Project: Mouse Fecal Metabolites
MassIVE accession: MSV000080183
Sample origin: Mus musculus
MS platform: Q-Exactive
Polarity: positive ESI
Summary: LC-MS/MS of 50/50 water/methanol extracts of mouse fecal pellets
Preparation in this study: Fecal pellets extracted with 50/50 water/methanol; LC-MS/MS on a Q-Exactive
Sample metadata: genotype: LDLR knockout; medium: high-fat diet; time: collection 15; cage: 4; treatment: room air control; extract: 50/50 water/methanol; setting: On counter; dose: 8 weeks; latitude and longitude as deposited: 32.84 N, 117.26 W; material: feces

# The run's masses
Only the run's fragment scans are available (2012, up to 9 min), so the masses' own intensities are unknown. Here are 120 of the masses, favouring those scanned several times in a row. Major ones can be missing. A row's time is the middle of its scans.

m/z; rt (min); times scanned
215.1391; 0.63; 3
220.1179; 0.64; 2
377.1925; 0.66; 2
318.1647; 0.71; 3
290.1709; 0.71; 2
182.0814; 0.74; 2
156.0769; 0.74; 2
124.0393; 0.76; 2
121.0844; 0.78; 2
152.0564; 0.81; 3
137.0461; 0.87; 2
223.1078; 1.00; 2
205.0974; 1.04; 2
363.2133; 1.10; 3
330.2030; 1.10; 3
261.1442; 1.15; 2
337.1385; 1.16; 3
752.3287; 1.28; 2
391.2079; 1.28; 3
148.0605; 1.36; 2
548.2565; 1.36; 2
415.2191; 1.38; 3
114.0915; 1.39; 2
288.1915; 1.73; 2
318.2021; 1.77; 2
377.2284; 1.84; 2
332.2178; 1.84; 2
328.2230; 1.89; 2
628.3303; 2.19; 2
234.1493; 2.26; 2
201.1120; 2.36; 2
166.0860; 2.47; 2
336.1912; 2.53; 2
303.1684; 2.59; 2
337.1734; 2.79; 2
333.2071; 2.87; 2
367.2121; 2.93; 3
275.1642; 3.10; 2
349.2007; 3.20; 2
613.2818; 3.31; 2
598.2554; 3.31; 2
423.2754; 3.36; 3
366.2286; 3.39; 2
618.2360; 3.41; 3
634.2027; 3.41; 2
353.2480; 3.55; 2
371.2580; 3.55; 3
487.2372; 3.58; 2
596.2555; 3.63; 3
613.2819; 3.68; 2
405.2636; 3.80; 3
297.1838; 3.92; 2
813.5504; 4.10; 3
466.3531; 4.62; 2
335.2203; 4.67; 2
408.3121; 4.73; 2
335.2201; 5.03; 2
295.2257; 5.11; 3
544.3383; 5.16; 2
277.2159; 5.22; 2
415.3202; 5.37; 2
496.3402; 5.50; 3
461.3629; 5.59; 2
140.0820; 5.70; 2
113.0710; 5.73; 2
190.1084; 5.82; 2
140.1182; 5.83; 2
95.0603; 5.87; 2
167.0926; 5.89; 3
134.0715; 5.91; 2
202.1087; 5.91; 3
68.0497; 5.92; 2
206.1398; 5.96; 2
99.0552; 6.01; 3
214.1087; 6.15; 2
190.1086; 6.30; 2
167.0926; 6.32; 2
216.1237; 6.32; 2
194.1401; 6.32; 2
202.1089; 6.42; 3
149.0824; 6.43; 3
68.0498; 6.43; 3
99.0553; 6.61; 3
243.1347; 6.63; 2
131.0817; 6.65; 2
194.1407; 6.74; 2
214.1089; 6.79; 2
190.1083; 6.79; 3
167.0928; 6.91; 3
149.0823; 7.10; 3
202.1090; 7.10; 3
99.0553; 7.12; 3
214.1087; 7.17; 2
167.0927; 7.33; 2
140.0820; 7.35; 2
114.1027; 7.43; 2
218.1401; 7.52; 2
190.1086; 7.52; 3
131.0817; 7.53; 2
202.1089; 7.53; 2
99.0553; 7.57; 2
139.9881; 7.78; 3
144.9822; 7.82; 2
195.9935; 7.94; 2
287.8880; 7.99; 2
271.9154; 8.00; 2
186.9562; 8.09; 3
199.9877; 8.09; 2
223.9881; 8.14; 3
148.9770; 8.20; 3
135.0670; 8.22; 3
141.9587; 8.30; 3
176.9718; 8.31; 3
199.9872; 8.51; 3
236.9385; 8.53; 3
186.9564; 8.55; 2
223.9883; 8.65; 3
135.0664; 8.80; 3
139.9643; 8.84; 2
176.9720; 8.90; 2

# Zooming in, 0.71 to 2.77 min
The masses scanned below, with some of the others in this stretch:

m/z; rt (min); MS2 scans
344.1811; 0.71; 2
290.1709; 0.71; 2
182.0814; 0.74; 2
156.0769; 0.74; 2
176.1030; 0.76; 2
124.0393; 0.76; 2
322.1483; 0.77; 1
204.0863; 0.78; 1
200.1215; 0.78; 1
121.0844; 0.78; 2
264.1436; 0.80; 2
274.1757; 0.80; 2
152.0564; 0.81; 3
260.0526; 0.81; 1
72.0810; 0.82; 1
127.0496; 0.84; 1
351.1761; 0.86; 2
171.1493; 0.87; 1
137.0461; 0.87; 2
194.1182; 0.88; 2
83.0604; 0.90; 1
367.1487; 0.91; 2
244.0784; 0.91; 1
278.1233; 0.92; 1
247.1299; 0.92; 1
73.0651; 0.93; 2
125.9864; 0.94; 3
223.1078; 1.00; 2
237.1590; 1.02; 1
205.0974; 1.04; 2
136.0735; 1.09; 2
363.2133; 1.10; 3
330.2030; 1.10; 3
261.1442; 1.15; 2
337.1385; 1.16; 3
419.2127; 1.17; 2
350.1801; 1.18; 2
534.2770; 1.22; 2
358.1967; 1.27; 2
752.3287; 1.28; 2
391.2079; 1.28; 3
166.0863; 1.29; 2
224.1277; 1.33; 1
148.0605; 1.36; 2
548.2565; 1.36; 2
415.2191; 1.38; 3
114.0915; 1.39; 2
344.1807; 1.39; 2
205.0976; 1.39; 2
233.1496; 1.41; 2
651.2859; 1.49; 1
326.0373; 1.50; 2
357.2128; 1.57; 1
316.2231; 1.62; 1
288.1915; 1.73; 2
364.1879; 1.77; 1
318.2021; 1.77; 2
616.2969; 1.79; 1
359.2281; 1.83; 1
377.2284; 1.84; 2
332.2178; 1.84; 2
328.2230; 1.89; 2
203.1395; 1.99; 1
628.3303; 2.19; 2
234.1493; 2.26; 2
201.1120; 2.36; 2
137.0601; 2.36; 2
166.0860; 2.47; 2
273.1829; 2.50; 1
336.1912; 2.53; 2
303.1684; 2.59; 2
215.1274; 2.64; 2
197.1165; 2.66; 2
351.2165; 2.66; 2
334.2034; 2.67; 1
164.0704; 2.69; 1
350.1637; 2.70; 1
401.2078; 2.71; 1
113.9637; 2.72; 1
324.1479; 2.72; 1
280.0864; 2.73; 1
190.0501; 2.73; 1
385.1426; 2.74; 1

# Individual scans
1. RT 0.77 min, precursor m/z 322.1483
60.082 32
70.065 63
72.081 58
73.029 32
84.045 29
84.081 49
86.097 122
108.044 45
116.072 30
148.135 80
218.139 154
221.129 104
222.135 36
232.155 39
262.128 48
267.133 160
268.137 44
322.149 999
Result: Likely formula C13H24NO8 ([M]+, ion C13H24NO8+). Confidence 0.79.
Peak assignments:
- 60.082 C3H10N+
- 70.065 C4H8N+
- 72.081 C4H10N+
- 73.029 C3H5O2+
- 84.045 C4H6NO+
- 84.081 C5H10N+
- 86.097 C5H12N+
- 108.044 C6H6NO+
- 218.139 C10H20NO4+
- 222.135 C9H20NO5+
- 232.155 C11H22NO4+ loss of C2H2O4
- 262.128 C11H20NO6+ loss of C2H4O2
- 322.149 precursor
Ranked candidates for C13H24NO8 [M]+:
- C[N+](C)(C)CCOCCOC(=O)CC(O)(CC(=O)O)C(=O)O (in silico): 15%
- other: 85%

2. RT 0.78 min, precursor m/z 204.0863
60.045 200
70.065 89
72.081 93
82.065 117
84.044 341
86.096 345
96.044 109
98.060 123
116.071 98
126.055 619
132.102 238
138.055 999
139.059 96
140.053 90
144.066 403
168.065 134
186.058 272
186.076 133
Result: Tentatively N-acetylglucosamine, CC(=O)NC1C(O)OC(CO)C(O)C1O or a related isomer (C8H15NO6, [M+H-H2O]+). Confidence 0.60.
Peak assignments:
- 60.045 C2H6NO+
- 70.065 C4H8N+
- 72.081 C4H10N+
- 82.065 C5H8N+
- 84.044 C4H6NO+
- 86.096 C5H12N+
- 96.044 C5H6NO+
- 98.060 C5H8NO+
- 116.071 C5H10NO2+ loss of C3H4O3
- 126.055 C6H8NO2+ loss of C2H6O3
- 132.102 C6H14NO2+ loss of C2O3
- 138.055 C7H8NO2+
- 144.066 C6H10NO3+ loss of C2H4O2
- 168.065 C8H10NO3+ loss of 2 H2O
- 186.076 C8H12NO4+ loss of H2O
Ranked candidates for C8H15NO6 [M+H-H2O]+:
- N-acetylglucosamine, CC(=O)NC1C(O)OC(CO)C(O)C1O: 17%
- N-Acetyl-D-Mannosamine, CC(=O)NC(C=O)C(O)C(O)C(O)CO: 5%
- CC(=O)NC1C(O)C(O)OC(CO)C1O: 4%
- other: 74%

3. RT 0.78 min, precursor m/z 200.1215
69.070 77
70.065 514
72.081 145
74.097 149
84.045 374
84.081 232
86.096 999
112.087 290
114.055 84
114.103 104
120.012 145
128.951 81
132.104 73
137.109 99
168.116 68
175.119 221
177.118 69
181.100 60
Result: Fragments with one fitting formula: 86.096 C5H12N+, 84.081 C5H10N+, 74.097 C4H12N+, 72.081 C4H10N+, 70.065 C4H8N+, 69.070 C5H9+.

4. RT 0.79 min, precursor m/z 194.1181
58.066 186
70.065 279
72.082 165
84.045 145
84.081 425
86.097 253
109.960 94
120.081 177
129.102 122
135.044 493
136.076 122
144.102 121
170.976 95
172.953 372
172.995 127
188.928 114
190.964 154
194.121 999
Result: Precursor loses C3H9N to 135.044. Fragments with one fitting formula: 120.081 C8H10N+, 86.097 C5H12N+, 84.081 C5H10N+, 84.045 C4H6NO+, 72.082 C4H10N+, 70.065 C4H8N+, 58.066 C3H8N+.

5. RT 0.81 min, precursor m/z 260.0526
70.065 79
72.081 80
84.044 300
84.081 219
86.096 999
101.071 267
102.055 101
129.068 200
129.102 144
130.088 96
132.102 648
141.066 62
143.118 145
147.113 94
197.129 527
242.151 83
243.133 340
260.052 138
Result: Fragments with one fitting formula: 102.055 C4H8NO2+, 101.071 C4H9N2O+, 84.044 C4H6NO+, 72.081 C4H10N+, 70.065 C4H8N+.

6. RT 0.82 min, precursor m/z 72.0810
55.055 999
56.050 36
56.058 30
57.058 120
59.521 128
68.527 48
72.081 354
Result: Ion formula C4H10N+; adduct and structure open. May be an in-source fragment. Confidence 1.00.
Peak assignments:
- 55.055 C4H7+ loss of NH3
- 72.081 precursor

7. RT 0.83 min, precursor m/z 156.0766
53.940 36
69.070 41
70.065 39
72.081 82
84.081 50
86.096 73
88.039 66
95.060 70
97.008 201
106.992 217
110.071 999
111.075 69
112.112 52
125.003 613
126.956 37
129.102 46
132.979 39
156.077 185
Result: Likely histidine, NC(Cc1c[nH]cn1)C(=O)O (C6H9N3O2, [M+H]+).

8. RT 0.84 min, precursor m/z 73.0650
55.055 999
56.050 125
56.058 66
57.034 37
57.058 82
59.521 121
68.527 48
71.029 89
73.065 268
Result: Likely formula C4H8O ([M+H]+, ion C4H9O+). Confidence 0.99. Likely class: Organooxygen compounds.
Peak assignments:
- 55.055 C4H7+ loss of H2O
- 73.065 precursor
Ranked candidates for C4H8O [M+H]+:
- 2-methylpropanal, CC(C)C=O: 39%
- Butanone, CCC(C)=O: 11%
- other: 50%

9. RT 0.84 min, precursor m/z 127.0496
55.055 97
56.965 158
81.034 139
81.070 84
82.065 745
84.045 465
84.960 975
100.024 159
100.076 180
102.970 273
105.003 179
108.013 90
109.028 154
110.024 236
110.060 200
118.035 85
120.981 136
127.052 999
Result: Precursor loses NH3 to 110.024. Fragments with one fitting formula: 110.024 C5H4NO2+, 84.045 C4H6NO+, 55.055 C4H7+.

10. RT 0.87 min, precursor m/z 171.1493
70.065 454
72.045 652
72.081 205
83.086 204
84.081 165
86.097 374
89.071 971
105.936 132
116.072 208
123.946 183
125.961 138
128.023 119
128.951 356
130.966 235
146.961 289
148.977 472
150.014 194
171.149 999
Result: Likely formula C9H18N2O ([M+H]+, ion C9H19N2O+). Confidence 0.78.
Peak assignments:
- 70.065 C4H8N+
- 72.045 C3H6NO+ loss of C6H13N
- 72.081 C4H10N+ loss of C5H9NO
- 83.086 C6H11+ loss of C3H8N2O
- 84.081 C5H10N+ loss of C4H9NO
- 86.097 C5H12N+ loss of C4H7NO
- 89.071 C3H9N2O+ loss of C6H10
- 171.149 precursor
Ranked candidates for C9H18N2O [M+H]+:
- 3-Cyclohexyl-1,1-dimethylurea, CN(C)C(=O)NC1CCCCC1: 6%
- 3-butyl-2,3,6,7-tetrahydro-1,4-oxazepin-5-amine, CCCCC1COCCC(N)=N1: 4%
- 3-amino-N-(1-ethylcyclobutyl)propanamide, CCC1(NC(=O)CCN)CCC1: 3%
- other: 87%

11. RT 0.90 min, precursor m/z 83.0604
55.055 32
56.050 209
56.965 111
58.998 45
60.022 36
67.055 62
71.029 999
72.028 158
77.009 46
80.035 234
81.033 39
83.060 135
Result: Best ion formula, uncertain: C4H7N2+. This spectrum alone may not be enough to confirm it. Some main peaks are unassigned, so the spectrum may be mixed.

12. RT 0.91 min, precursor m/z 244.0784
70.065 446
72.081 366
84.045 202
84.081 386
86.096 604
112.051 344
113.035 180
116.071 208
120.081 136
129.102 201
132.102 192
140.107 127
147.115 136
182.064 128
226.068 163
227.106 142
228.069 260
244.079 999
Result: Best ion formula, uncertain: C8H15NNaO6+. A better scan would help confirm this. Confidence 0.70.
Peak assignments:
- 70.065 C4H8N+
- 72.081 C4H10N+
- 84.045 C4H6NO+
- 84.081 C5H10N+
- 86.096 C5H12N+
- 116.071 C5H10NO2+
- 132.102 C6H14NO2+
- 226.068 C8H13NNaO5+ loss of H2O
- 244.079 precursor
Ranked candidates for C8H15NO6 [M+Na]+:
- N-acetylglucosamine, CC(=O)NC1C(O)OC(CO)C(O)C1O: 11%
- N-Acetyl-D-Mannosamine, CC(=O)NC(C=O)C(O)C(O)C(O)CO: 3%
- other: 86%

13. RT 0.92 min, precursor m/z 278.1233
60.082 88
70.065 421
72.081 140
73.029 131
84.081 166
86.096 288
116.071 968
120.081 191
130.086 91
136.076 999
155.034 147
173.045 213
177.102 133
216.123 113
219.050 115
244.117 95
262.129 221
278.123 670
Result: Best ion formula, uncertain: C11H20NO7+. Confidence 0.86.
Peak assignments:
- 60.082 C3H10N+
- 70.065 C4H8N+
- 72.081 C4H10N+
- 73.029 C3H5O2+
- 84.081 C5H10N+
- 86.096 C5H12N+
- 116.071 C5H10NO2+
- 120.081 C8H10N+
- 130.086 C6H12NO2+
- 136.076 C8H10NO+
- 173.045 C7H9O5+
- 216.123 C10H18NO4+ loss of CH2O3
- 219.050 C8H11O7+ loss of C3H9N
- 278.123 precursor

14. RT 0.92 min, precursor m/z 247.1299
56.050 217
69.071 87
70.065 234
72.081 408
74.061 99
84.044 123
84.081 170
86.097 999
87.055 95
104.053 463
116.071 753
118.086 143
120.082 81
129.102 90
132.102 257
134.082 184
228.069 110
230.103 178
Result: Tentatively Asp-Ile, CCC(C)C(NC(=O)C(N)CC(=O)O)C(=O)O or a related isomer (C10H18N2O5, [M+H]+). Confidence 0.59. Likely class: Carboxylic acids and derivatives.
Peak assignments:
- 56.050 C3H6N+
- 69.071 C5H9+
- 70.065 C4H8N+
- 72.081 C4H10N+
- 74.061 C3H8NO+
- 84.044 C4H6NO+
- 84.081 C5H10N+
- 86.097 C5H12N+
- 87.055 C3H7N2O+
- 116.071 C5H10NO2+
- 118.086 C5H12NO2+
- 129.102 C6H13N2O+
- 132.102 C6H14NO2+
- 134.082 C5H12NO3+
- 230.103 C10H16NO5+ loss of NH3

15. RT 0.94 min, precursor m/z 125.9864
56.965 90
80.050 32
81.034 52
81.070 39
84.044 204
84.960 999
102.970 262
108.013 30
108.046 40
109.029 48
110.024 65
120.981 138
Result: Likely calcium adduct ion: CaC3H4NO2+. Confidence 0.65.

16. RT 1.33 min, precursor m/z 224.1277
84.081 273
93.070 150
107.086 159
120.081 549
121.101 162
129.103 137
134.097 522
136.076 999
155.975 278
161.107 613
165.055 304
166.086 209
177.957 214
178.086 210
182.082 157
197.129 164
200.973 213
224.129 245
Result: Ion formula C12H18NO3+; adduct and structure open. Confidence 0.92.
Peak assignments:
- 84.081 C5H10N+
- 93.070 C7H9+
- 107.086 C8H11+
- 120.081 C8H10N+
- 121.101 C9H13+
- 134.097 C9H12N+ loss of C3H6O3
- 136.076 C8H10NO+ loss of C4H8O2
- 165.055 C9H9O3+ loss of C3H9N
- 166.086 C9H12NO2+ loss of C3H6O
- 178.086 C10H12NO2+ loss of C2H6O
- 182.082 C9H12NO3+ loss of C3H6
- 224.129 precursor

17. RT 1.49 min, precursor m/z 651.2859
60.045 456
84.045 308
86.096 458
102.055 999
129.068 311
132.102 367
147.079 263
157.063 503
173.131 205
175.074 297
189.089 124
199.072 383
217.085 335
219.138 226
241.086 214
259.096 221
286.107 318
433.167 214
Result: Likely formula C25H42N6O14 ([M+H]+, ion C25H43N6O14+). Confidence 0.91.
Peak assignments:
- 60.045 C2H6NO+
- 84.045 C4H6NO+
- 86.096 C5H12N+
- 102.055 C4H8NO2+
- 132.102 C6H14NO2+
- 147.079 C8H9N3+•
- 157.063 C9H7N3+•
- 189.089 C8H9N6+
- 217.085 C13H13O3+
- 219.138 C14H19O2+
- 241.086 C15H13O3+

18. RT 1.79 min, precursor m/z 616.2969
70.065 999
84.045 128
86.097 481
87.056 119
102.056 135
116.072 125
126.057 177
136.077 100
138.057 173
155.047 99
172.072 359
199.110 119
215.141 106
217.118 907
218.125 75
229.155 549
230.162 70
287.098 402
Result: Likely formula C25H41N7O11 ([M+H]+, ion C25H42N7O11+). A better scan would help confirm this. Confidence 0.84.
Peak assignments:
- 70.065 C4H8N+
- 84.045 C4H6NO+
- 86.097 C5H12N+
- 87.056 C3H7N2O+
- 102.056 C4H8NO2+
- 116.072 C5H10NO2+
- 136.077 C8H10NO+
- 172.072 C6H10N3O3+
- 199.110 C12H13N3+•
- 215.141 C10H19N2O3+
- 218.125 C7H16N5O3+
- 229.155 C11H21N2O3+
- 230.162 C9H20N5O2+

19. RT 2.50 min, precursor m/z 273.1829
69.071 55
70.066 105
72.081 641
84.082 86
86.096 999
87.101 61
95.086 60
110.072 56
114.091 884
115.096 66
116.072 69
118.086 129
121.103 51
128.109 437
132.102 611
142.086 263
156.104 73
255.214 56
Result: Likely formula C13H24N2O4 ([M+H]+, ion C13H25N2O4+). Confidence 0.99. Likely class: Carboxylic acids and derivatives.
Peak assignments:
- 69.071 C5H9+
- 70.066 C4H8N+
- 72.081 C4H10N+
- 84.082 C5H10N+
- 86.096 C5H12N+
- 95.086 C7H11+
- 114.091 C6H12NO+
- 118.086 C5H12NO2+
- 132.102 C6H14NO2+
- 142.086 C7H12NO2+

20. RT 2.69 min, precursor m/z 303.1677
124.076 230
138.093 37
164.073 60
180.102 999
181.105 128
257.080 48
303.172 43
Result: Best ion formula, uncertain: C17H23N2O3+. Confidence 0.53.
Peak assignments:
- 124.076 C7H10NO+
- 180.102 C10H14NO2+
- 303.172 precursor

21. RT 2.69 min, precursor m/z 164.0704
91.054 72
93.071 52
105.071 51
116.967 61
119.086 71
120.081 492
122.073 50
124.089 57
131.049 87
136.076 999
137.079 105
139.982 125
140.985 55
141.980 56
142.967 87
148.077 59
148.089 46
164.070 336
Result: Tentatively Tyrosine, NC(Cc1ccc(O)cc1)C(=O)O or a related isomer (C9H11NO3, [M+H-H2O]+). Confidence 0.56.
Peak assignments:
- 91.054 C7H7+ loss of C2H3NO2
- 93.071 C7H9+ loss of C2HNO2
- 105.071 C8H9+ loss of CHNO2
- 120.081 C8H10N+ loss of CO2
- 136.076 C8H10NO+ loss of CO
- 164.070 precursor
Ranked candidates for C9H11NO3 [M+H-H2O]+:
- Tyrosine, NC(Cc1ccc(O)cc1)C(=O)O: 7%
- 3-Hydroxyphenylalanine, NC(Cc1cccc(O)c1)C(=O)O: 3%
- other: 90%

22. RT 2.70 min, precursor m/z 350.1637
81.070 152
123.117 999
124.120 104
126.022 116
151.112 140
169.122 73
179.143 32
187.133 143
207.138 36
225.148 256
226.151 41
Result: Fragments with one fitting formula: 123.117 C9H15+, 81.070 C6H9+. Candidate ion formulas, none certain: C15H28NO6S+ 0.22.

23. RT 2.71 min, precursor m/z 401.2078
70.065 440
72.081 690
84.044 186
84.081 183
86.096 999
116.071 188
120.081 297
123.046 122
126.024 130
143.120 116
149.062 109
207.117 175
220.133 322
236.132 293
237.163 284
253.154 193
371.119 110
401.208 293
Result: Likely formula C22H28N2O5 ([M+H]+, ion C22H29N2O5+). Confidence 0.86.
Peak assignments:
- 70.065 C4H8N+
- 72.081 C4H10N+
- 84.044 C4H6NO+
- 84.081 C5H10N+
- 86.096 C5H12N+
- 116.071 C5H10NO2+
- 120.081 C8H10N+
- 207.117 C16H15+
- 220.133 C13H18NO2+
- 236.132 C16H16N2+•
- 237.163 C18H21+
- 253.154 C13H21N2O3+
- 401.208 precursor
Ranked candidates for C22H28N2O5 [M+H]+:
- O=C(CCc1ccc(O)cc1)NCCCCNC(=O)CCc1ccc(O)c(O)c1 (in silico): 22%
- other: 78%

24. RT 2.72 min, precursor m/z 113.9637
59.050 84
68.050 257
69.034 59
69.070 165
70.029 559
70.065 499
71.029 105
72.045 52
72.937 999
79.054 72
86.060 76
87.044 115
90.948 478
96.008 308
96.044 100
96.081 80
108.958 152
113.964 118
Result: Likely iron adduct ion: FeC2H4NO+. Confidence 0.97.

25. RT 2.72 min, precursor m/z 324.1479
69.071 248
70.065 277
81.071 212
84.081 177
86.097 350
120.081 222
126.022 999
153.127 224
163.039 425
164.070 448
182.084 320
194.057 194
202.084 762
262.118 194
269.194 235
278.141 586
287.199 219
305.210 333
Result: Likely formula C13H25NO6S ([M+H]+, ion C13H26NO6S+). Confidence 0.80.
Peak assignments:
- 69.071 C5H9+
- 70.065 C4H8N+
- 81.071 C6H9+
- 84.081 C5H10N+
- 86.097 C5H12N+
- 120.081 C8H10N+
- 126.022 C2H8NO3S+
- 153.127 C10H17O+
- 163.039 C9H7O3+
- 164.070 C9H10NO2+
- 182.084 C6H16NO3S+
- 278.141 C12H24NO4S+ loss of CH2O2
Ranked candidates for C13H25NO6S [M+H]+:
- O=C(O)CCCCCCCCCC(=O)NCCS(=O)(=O)O (in silico): 14%
- other: 86%

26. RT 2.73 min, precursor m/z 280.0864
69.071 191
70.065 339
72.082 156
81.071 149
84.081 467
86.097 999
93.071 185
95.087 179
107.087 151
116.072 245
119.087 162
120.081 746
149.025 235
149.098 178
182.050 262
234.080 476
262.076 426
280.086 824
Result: Precursor loses H2O to 262.076, CH2O2 to 234.080. Fragments with one fitting formula: 120.081 C8H10N+, 107.087 C8H11+, 95.087 C7H11+, 93.071 C7H9+, 86.097 C5H12N+, 84.081 C5H10N+, 81.071 C6H9+, 72.082 C4H10N+, 70.065 C4H8N+, 69.071 C5H9+.

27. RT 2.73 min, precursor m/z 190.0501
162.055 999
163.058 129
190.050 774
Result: Likely Kynurenic acid, O=C(O)c1cc(=O)c2ccccc2[nH]1 (C10H7NO3, [M+H]+). Confidence 0.79. Likely class: Quinolines and derivatives.
Peak assignments:
- 162.055 C9H8NO2+ loss of CO
- 190.050 precursor
Ranked candidates for C10H7NO3 [M+H]+:
- Kynurenic acid, O=C(O)c1cc(=O)c2ccccc2[nH]1: 79%
- 8-hydroxy-2-quinolinecarboxylic acid, O=C(O)c1ccc2cccc(O)c2n1: 5%
- other: 16%

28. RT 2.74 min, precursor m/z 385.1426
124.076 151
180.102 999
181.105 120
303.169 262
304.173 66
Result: Candidate ion formulas, none certain: C17H25N2O6S+ 0.23.

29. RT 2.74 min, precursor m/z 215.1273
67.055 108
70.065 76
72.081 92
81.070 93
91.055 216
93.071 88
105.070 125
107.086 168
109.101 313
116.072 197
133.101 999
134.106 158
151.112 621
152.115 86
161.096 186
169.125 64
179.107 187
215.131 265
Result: Tentatively the lipid FA 11:2;O2 (C11H18O4, [M+H]+). Confidence 0.65.
Peak assignments:
- 67.055 C5H7+
- 81.070 C6H9+
- 91.055 C7H7+
- 93.071 C7H9+
- 105.070 C8H9+
- 107.086 C8H11+
- 109.101 C8H13+
- 133.101 C10H13+
- 151.112 C10H15O+ loss of CH2O2 + H2O
- 161.096 C11H13O+ loss of 3 H2O
- 179.107 C11H15O2+ loss of 2 H2O

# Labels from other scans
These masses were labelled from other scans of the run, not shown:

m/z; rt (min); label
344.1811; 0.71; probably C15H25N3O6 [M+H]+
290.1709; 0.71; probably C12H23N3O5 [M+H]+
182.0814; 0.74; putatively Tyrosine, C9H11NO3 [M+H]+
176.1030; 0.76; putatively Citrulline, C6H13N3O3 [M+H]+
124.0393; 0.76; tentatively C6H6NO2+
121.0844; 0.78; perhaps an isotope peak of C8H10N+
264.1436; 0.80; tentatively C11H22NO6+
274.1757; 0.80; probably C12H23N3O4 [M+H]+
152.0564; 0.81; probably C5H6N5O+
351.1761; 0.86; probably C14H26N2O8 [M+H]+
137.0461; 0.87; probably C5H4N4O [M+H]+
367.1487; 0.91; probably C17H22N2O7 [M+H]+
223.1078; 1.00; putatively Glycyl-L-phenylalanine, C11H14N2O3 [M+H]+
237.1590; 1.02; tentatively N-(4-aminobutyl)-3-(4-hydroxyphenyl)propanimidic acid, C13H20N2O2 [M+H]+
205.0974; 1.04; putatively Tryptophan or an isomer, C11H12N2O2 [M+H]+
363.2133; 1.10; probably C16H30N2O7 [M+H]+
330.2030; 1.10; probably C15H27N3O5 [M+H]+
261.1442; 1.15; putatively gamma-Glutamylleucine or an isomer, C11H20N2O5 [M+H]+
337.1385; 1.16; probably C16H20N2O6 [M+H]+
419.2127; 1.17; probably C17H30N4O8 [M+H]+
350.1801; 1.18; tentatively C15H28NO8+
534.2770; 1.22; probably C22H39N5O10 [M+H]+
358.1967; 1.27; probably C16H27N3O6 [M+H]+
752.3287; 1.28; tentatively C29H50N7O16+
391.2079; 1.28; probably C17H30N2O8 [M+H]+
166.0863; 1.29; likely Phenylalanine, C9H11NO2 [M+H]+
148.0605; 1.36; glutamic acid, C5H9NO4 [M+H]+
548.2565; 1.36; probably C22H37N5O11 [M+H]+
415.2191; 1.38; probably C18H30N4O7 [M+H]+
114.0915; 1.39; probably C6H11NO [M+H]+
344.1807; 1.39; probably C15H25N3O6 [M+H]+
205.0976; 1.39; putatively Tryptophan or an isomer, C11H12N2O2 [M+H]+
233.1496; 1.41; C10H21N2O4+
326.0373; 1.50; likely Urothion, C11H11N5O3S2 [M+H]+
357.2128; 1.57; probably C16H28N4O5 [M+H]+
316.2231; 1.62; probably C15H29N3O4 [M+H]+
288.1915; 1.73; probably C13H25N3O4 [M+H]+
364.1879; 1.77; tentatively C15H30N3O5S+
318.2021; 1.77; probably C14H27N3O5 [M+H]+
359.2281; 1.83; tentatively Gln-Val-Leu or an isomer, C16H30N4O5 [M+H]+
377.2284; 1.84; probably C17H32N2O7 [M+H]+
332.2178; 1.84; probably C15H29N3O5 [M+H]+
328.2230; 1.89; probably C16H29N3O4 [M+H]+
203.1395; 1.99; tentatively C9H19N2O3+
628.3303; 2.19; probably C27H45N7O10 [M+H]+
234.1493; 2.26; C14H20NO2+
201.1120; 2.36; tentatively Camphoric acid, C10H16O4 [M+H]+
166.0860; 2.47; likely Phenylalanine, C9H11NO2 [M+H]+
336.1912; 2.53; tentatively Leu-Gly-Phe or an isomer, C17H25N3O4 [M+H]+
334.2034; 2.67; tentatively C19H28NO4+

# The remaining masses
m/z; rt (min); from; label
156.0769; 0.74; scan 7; likely histidine, C6H9N3O2 [M+H]+
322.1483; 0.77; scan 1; probably C13H24NO8 [M]+
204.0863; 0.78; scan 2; tentatively N-acetylglucosamine or an isomer, C8H15NO6 [M+H-H2O]+
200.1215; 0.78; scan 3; unlabelled
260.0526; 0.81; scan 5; unlabelled
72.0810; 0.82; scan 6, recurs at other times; C4H10N+ (perhaps background, or a peak's tail)
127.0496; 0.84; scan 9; unlabelled
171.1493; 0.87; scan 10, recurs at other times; probably C9H18N2O [M+H]+ (perhaps background, or a peak's tail)
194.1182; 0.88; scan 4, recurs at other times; unlabelled (perhaps background, or a peak's tail)
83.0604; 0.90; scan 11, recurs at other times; tentatively C4H7N2+ (the spectrum may be mixed) (perhaps background, or a peak's tail)
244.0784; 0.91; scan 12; tentatively C8H15NNaO6+
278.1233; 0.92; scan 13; tentatively C11H20NO7+
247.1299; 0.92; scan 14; tentatively Asp-Ile or an isomer, C10H18N2O5 [M+H]+
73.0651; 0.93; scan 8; probably C4H8O [M+H]+
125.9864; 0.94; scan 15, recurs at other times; probably a calcium adduct ion (perhaps background, or a peak's tail)
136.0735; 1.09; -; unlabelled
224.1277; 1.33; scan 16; C12H18NO3+
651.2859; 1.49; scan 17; probably C25H42N6O14 [M+H]+
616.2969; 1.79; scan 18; probably C25H41N7O11 [M+H]+
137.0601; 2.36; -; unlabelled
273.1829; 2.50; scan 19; probably C13H24N2O4 [M+H]+
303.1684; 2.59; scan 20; tentatively C17H23N2O3+
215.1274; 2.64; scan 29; tentatively FA 11:2;O2, C11H18O4 [M+H]+
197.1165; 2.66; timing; probably [M+H-H2O]+ of the molecule that gives 215.1274 (tentatively FA 11:2;O2)
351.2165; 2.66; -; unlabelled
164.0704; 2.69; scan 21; tentatively Tyrosine or an isomer, C9H11NO3 [M+H-H2O]+
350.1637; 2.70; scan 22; unlabelled
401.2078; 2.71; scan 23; probably C22H28N2O5 [M+H]+
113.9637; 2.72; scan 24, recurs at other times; probably an iron adduct ion (perhaps background, or a peak's tail)
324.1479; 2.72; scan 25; probably C13H25NO6S [M+H]+
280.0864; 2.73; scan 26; unlabelled
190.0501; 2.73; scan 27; likely Kynurenic acid, C10H7NO3 [M+H]+
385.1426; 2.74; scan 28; unlabelled

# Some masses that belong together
- At 2.64 min, 2 masses probably come from one molecule, tentatively FA 11:2;O2 (C11H18O4): 215.1274 [M+H]+ and 197.1165 [M+H-H2O]+.